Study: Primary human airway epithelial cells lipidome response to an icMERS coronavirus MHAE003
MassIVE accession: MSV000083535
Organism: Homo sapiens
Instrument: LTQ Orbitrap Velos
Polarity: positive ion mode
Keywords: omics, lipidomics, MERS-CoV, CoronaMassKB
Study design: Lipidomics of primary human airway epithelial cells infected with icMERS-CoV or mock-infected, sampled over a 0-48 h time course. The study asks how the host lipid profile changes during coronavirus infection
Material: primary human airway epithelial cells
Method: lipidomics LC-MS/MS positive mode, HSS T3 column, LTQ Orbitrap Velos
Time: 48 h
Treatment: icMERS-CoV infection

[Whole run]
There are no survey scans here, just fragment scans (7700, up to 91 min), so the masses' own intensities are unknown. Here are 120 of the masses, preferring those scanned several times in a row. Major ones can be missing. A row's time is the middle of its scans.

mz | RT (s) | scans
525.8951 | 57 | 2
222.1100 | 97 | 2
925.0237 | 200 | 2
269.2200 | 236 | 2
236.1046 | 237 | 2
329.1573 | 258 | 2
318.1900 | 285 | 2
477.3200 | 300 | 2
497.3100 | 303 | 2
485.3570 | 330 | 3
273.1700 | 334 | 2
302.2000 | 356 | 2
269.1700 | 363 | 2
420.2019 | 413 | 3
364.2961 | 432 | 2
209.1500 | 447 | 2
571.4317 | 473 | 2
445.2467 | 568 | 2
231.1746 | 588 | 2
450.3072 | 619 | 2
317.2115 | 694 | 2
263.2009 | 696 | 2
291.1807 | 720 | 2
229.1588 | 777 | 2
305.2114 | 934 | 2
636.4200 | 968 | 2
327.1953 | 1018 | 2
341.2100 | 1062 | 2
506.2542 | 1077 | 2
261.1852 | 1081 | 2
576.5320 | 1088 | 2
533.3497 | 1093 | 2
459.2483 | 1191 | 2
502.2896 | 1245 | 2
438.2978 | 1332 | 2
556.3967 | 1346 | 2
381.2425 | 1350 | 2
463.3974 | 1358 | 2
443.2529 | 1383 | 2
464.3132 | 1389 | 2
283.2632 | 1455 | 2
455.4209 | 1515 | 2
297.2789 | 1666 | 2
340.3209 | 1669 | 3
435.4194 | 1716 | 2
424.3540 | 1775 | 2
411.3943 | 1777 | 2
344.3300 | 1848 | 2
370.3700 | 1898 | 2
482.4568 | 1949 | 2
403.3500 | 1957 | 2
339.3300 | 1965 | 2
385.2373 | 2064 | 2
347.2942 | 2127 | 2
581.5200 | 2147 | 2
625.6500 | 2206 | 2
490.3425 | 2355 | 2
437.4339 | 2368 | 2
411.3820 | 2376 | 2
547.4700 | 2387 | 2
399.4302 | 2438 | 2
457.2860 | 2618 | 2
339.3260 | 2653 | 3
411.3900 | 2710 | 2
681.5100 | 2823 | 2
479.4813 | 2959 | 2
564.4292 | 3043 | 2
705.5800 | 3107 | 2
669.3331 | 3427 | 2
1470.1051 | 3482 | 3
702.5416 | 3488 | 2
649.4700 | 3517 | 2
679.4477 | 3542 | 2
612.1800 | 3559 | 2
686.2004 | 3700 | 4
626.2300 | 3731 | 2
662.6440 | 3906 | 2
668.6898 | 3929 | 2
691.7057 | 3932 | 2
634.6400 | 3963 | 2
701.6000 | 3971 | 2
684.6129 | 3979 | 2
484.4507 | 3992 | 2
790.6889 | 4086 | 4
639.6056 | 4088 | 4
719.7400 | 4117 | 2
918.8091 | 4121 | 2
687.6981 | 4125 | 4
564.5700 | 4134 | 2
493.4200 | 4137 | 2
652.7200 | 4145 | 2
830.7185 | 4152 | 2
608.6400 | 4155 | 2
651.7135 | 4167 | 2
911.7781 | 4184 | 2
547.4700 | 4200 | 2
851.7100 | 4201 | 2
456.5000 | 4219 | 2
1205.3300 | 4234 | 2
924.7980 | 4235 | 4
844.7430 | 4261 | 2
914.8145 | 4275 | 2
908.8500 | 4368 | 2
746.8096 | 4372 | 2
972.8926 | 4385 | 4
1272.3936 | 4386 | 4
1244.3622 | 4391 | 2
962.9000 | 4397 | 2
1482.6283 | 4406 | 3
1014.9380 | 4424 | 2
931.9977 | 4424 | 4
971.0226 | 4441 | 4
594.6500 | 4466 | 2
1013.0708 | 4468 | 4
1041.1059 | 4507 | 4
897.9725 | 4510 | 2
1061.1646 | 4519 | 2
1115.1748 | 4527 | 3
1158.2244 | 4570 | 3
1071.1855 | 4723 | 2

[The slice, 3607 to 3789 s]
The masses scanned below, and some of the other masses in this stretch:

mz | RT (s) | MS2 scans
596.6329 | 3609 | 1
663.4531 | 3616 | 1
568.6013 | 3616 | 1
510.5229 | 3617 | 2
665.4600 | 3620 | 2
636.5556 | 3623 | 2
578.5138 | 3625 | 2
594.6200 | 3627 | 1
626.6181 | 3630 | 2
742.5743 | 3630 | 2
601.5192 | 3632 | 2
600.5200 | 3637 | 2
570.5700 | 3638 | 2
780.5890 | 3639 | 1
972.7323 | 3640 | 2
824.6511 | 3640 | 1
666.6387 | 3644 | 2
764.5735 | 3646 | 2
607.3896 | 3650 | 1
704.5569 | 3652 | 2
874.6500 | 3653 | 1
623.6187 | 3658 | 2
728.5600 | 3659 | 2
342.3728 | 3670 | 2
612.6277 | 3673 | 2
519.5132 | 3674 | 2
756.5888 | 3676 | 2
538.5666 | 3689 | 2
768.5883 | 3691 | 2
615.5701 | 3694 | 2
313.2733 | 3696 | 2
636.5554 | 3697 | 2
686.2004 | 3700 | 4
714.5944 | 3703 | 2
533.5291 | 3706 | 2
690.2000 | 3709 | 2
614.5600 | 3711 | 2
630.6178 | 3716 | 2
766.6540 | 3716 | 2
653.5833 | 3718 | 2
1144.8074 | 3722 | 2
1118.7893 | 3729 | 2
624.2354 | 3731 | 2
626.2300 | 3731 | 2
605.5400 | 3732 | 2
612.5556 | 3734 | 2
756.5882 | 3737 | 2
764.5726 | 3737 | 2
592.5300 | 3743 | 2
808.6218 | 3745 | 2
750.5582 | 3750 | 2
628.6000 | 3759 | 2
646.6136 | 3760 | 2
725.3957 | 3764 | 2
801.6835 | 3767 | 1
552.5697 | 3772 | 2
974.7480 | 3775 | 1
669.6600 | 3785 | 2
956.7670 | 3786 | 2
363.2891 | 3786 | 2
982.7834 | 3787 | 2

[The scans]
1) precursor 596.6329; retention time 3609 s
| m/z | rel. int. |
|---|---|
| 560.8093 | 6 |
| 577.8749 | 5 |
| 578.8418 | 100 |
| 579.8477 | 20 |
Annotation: Best ion formula, uncertain: C39H82NO2+.

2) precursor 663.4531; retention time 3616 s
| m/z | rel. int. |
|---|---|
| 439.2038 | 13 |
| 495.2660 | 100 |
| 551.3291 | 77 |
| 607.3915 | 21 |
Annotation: [M+H]+ of C42H63O4P, probably Tris(2,4-di-tert-butylphenyl)phosphate, CC(C)(C)c1ccc(OP(=O)(Oc2ccc(C(C)(C)C)cc2C(C)(C)C)Oc2ccc(C(C)(C)C)cc2C(C)(C)C)c(C(C)(C)C)c1. Class: Organic phosphoric acids and derivatives.
Ranked candidates for C42H63O4P [M+H]+:
Tris(2,4-di-tert-butylphenyl)phosphate, CC(C)(C)c1ccc(OP(=O)(Oc2ccc(C(C)(C)C)cc2C(C)(C)C)Oc2ccc(C(C)(C)C)cc2C(C)(C)C)c(C(C)(C)C)c1 (0.80)
tris(3,5-ditert-butylphenyl) phosphate, CC(C)(C)c1cc(OP(=O)(Oc2cc(C(C)(C)C)cc(C(C)(C)C)c2)Oc2cc(C(C)(C)C)cc(C(C)(C)C)c2)cc(C(C)(C)C)c1 (0.04)
something else (0.16)
Annotated peaks:
m/z 607.3915 C38H56O4P+ loss of C4H8
m/z 551.3291 C34H48O4P+
m/z 495.2660 C30H40O4P+
m/z 439.2038 C26H32O4P+

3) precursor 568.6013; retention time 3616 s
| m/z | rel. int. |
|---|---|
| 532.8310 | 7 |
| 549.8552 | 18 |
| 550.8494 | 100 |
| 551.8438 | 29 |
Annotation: Composition C37H78NO2+; not identified further. A better scan would help confirm this.

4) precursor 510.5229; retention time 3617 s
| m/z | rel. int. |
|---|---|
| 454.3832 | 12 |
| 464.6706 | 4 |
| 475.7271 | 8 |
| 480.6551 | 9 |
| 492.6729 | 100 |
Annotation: Best ion formula, uncertain: C33H68NO2+. A better scan would help confirm this.

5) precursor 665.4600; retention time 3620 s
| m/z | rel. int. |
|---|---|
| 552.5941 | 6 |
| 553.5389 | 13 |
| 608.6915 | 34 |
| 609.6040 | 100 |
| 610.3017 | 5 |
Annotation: Best ion formula, uncertain: C42H64O4P+. The selected precursor is its M+2 isotope peak.

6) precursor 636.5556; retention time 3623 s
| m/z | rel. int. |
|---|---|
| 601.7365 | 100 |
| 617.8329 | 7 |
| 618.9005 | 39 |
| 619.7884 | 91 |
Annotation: Composition C39H74NO5+; not identified further. A better scan would help confirm this. Some main peaks are unassigned, so the spectrum may be mixed.

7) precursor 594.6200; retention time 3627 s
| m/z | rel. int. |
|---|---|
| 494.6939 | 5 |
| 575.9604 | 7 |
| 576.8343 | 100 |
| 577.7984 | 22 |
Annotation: Reads as inorganic or metal-containing ion. A better scan would help confirm this.

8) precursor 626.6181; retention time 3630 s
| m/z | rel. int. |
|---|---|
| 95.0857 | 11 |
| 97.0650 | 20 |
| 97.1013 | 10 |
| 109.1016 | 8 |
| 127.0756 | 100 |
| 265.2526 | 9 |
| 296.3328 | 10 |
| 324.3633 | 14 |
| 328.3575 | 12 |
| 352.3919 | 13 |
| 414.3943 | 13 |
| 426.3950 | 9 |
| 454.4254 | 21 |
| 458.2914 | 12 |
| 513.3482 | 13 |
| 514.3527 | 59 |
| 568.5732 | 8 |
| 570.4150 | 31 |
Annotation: Small ions: 109.1016 C8H13+, 97.1013 C7H13+, 95.0857 C7H11+. No formula scored well. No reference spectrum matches.

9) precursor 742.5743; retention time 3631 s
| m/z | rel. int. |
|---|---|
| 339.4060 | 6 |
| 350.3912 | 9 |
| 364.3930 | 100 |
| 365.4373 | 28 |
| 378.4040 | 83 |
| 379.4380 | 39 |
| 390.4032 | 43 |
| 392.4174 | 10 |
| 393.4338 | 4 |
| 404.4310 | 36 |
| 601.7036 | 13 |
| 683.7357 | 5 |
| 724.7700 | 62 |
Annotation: A weak lead: PC 34:1, C42H82NO8P, [M+H-H2O]+. Some main peaks are unassigned, so the spectrum may be mixed.

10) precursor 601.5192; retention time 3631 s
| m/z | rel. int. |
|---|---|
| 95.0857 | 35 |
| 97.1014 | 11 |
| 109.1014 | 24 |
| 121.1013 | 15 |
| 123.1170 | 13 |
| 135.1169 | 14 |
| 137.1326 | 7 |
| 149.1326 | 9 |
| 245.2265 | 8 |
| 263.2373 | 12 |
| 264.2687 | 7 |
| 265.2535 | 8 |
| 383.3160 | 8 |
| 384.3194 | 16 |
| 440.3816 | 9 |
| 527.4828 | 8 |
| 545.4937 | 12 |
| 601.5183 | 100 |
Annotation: Ion C39H69O4+, likely [M+H-H2O]+ of C39H70O5; structure open.
Annotated peaks:
m/z 601.5183 precursor
m/z 545.4937 C36H65O3+ loss of C3H4O
m/z 527.4828 C36H63O2+ loss of C3H6O2
m/z 383.3160 C23H43O4+
m/z 265.2535 C18H33O+
m/z 263.2373 C18H31O+
m/z 245.2265 C18H29+
m/z 149.1326 C11H17+
m/z 137.1326 C10H17+
m/z 135.1169 C10H15+
m/z 123.1170 C9H15+
m/z 121.1013 C9H13+
m/z 109.1014 C8H13+
m/z 97.1014 C7H13+
m/z 95.0857 C7H11+

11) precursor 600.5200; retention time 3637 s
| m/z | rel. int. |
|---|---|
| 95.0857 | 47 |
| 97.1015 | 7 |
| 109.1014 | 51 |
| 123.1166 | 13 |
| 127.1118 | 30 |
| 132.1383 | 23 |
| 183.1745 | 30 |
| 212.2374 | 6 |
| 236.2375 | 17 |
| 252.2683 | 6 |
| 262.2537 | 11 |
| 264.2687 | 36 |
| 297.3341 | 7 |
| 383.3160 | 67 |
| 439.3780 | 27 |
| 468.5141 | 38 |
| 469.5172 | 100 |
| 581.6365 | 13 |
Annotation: Composition C35H70NO6+; not identified further. Class: Glycerolipids.
Annotated peaks:
m/z 468.5141 C31H66NO+
m/z 439.3780 C27H51O4+
m/z 383.3160 C23H43O4+
m/z 264.2687 C18H34N+
m/z 262.2537 C18H32N+
m/z 252.2683 C17H34N+
m/z 236.2375 C16H30N+
m/z 212.2374 C14H30N+
m/z 183.1745 C12H23O+
m/z 127.1118 C8H15O+
m/z 123.1166 C9H15+
m/z 109.1014 C8H13+
m/z 97.1015 C7H13+
m/z 95.0857 C7H11+

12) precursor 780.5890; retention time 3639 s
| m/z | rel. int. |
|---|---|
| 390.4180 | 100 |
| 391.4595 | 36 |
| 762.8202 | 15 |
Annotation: Best ion formula, uncertain: C45H83NO7P+. Some main peaks are unassigned, so the spectrum may be mixed.

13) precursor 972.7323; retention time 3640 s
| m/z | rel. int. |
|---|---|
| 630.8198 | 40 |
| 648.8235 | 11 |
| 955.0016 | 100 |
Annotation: Composition C54H102NO13+; not identified further. A better scan would help confirm this. Some main peaks are unassigned, so the spectrum may be mixed.

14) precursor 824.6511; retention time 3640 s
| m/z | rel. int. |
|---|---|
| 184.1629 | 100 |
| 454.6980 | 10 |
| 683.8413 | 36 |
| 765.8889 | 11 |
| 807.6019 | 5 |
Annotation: Best ion formula, uncertain: C48H91NO7P+. A better scan would help confirm this. Some main peaks are unassigned, so the spectrum may be mixed.

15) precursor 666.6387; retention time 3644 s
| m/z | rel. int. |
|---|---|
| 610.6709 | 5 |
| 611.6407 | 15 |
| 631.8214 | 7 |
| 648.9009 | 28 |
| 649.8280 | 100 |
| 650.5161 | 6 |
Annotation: Best ion formula, uncertain: C42H84NO4+. Some main peaks are unassigned, so the spectrum may be mixed.

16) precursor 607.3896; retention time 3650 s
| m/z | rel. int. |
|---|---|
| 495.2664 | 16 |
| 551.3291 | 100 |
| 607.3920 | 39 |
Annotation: Ion C38H56O4P+, likely [M+H]+ of C38H55O4P; structure open. A better scan would help confirm this.
Ranked candidates for C38H55O4P [M+H]+:
CC(C)(C)c1ccc(OP(=O)(Oc2ccc(C(C)(C)C)cc2C(C)(C)C)Oc2ccc(C(C)(C)C)cc2C(C)(C)C)cc1 (in silico) (0.11)
(2-tert-butylphenyl) bis(2,4-ditert-butylphenyl) phosphate, CC(C)(C)c1ccc(OP(=O)(Oc2ccccc2C(C)(C)C)Oc2ccc(C(C)(C)C)cc2C(C)(C)C)c(C(C)(C)C)c1 (0.05)
something else (0.84)
Annotated peaks:
m/z 607.3920 precursor
m/z 551.3291 C34H48O4P+ loss of C4H8
m/z 495.2664 C30H40O4P+

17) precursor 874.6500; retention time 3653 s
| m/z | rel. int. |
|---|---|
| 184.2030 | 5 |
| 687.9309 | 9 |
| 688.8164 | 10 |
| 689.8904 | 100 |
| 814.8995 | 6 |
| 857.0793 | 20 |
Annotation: Best ion formula, uncertain: C48H93NO10P+. A better scan would help confirm this. Some main peaks are unassigned, so the spectrum may be mixed.

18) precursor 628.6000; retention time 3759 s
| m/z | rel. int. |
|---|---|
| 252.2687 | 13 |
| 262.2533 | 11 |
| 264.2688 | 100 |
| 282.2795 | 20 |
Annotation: Composition C42H78NO2+; not identified further.
Annotated peaks:
m/z 282.2795 C18H36NO+
m/z 264.2688 C18H34N+
m/z 262.2533 C18H32N+
m/z 252.2687 C17H34N+

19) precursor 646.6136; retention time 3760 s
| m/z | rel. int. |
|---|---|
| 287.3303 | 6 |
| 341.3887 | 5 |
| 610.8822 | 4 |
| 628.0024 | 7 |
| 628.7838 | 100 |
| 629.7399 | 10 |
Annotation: Composition C42H80NO3+; not identified further. A better scan would help confirm this. Some main peaks are unassigned, so the spectrum may be mixed.

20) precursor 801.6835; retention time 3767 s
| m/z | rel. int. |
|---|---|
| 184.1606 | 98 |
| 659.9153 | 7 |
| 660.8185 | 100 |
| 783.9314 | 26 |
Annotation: Best ion formula, uncertain: C46H94N2O6P+. Some main peaks are unassigned, so the spectrum may be mixed.

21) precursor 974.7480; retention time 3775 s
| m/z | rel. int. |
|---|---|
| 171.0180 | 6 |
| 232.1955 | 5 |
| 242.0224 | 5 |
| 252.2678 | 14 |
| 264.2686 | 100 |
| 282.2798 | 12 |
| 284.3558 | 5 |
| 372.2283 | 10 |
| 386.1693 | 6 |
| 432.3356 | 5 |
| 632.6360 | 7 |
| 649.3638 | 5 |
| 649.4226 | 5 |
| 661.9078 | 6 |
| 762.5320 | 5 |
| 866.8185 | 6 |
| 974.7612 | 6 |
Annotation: Ion C54H104NO13+, likely [M+H]+ of C54H103NO13; structure open. Class: Sphingolipids.
Annotated peaks:
m/z 974.7612 precursor
m/z 762.5320 C40H76NO12+
m/z 632.6360 C42H82NO2+
m/z 432.3356 C23H46NO6+
m/z 282.2798 C18H36NO+
m/z 264.2686 C18H34N+
m/z 252.2678 C17H34N+

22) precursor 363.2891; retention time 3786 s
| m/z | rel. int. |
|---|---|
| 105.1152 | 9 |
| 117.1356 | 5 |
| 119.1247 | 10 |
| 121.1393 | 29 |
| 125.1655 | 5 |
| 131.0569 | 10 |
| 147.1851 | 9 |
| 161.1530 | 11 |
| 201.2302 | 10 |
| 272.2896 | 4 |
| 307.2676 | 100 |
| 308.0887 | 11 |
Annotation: Composition C23H39O3+; not identified further. A better scan would help confirm this. Some main peaks are unassigned, so the spectrum may be mixed.

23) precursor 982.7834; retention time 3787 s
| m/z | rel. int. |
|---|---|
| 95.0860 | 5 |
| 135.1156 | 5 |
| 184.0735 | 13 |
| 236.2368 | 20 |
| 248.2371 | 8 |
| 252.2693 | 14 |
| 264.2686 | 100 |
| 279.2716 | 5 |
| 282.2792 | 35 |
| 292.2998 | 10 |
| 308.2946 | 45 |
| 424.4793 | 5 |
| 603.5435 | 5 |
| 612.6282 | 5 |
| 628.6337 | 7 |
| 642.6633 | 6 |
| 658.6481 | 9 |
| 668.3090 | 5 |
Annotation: Best ion formula, uncertain: C64H104NO6+. A better scan would help confirm this.
Annotated peaks:
m/z 658.6481 C44H84NO2+
m/z 612.6282 C39H82NO3+
m/z 308.2946 C20H38NO+
m/z 292.2998 C20H38N+
m/z 282.2792 C18H36NO+
m/z 264.2686 C18H34N+
m/z 252.2693 C17H34N+
m/z 248.2371 C17H30N+
m/z 236.2368 C16H30N+
m/z 95.0860 C7H11+

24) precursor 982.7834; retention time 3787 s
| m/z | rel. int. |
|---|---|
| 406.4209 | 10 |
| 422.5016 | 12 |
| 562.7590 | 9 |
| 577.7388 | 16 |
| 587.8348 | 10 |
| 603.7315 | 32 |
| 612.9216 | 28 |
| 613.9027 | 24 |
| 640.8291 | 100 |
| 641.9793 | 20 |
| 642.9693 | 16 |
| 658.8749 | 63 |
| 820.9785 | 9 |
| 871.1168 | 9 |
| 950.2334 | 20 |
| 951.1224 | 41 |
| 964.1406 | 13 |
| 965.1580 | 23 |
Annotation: Best ion formula, uncertain: C64H104NO6+. Some main peaks are unassigned, so the spectrum may be mixed.

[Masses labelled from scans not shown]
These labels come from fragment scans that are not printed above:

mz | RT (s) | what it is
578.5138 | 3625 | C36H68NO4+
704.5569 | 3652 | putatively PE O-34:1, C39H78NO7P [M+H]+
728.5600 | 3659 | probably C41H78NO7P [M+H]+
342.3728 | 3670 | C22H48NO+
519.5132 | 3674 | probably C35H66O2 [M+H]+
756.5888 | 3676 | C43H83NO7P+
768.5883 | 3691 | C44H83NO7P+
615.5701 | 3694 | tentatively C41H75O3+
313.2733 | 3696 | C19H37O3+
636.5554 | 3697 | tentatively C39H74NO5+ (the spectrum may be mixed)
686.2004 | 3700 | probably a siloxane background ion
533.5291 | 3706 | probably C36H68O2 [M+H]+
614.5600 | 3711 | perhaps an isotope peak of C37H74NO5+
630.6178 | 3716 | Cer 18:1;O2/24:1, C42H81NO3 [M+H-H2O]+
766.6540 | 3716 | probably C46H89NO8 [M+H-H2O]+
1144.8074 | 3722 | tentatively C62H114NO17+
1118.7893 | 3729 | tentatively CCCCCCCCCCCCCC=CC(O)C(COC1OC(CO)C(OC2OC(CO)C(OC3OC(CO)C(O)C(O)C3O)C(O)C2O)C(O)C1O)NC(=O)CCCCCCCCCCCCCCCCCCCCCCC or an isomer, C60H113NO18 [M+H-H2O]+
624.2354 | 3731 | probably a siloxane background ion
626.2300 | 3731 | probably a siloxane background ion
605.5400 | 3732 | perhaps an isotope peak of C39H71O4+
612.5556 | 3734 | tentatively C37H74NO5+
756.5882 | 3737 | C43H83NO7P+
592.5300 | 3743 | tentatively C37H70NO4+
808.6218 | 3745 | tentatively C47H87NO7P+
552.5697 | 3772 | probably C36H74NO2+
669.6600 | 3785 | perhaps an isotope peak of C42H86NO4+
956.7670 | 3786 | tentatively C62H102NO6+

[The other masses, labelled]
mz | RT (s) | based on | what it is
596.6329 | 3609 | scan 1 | tentatively C39H82NO2+
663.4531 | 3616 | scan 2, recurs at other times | likely Tris(2,4-di-tert-butylphenyl)phosphate, C42H63O4P [M+H]+, usually a lab contaminant (perhaps background, or a peak's tail)
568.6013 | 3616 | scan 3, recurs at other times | probably C37H78NO2+ (perhaps background, or a peak's tail)
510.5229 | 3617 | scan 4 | tentatively C33H68NO2+
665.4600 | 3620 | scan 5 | perhaps an isotope peak of C42H64O4P+
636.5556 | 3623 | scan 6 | probably C39H74NO5+ (the spectrum may be mixed)
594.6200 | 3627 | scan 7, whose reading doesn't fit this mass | no label
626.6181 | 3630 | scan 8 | no label
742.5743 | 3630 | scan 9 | tentatively PC 34:1, C42H82NO8P [M+H-H2O]+ (the spectrum may be mixed)
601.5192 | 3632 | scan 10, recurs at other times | probably C39H70O5 [M+H-H2O]+ (perhaps background, or a peak's tail)
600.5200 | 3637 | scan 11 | C35H70NO6+
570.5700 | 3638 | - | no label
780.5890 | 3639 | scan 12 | tentatively C45H83NO7P+ (the spectrum may be mixed)
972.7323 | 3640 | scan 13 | probably C54H102NO13+ (the spectrum may be mixed)
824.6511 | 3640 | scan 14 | tentatively C48H91NO7P+ (the spectrum may be mixed)
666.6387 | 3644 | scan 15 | tentatively C42H84NO4+ (the spectrum may be mixed)
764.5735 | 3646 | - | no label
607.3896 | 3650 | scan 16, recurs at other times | probably C38H55O4P [M+H]+ (perhaps background, or a peak's tail)
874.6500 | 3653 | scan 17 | tentatively C48H93NO10P+ (the spectrum may be mixed)
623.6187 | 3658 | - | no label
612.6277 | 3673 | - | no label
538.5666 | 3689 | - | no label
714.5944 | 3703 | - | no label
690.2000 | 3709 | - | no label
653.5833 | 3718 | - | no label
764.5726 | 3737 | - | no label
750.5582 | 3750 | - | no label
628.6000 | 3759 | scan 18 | C42H78NO2+
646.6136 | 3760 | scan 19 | probably C42H80NO3+ (the spectrum may be mixed)
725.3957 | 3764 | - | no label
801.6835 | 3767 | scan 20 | tentatively C46H94N2O6P+ (the spectrum may be mixed)
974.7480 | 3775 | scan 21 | probably C54H103NO13 [M+H]+
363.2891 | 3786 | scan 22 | probably C23H39O3+ (the spectrum may be mixed)
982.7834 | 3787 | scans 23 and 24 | tentatively C64H104NO6+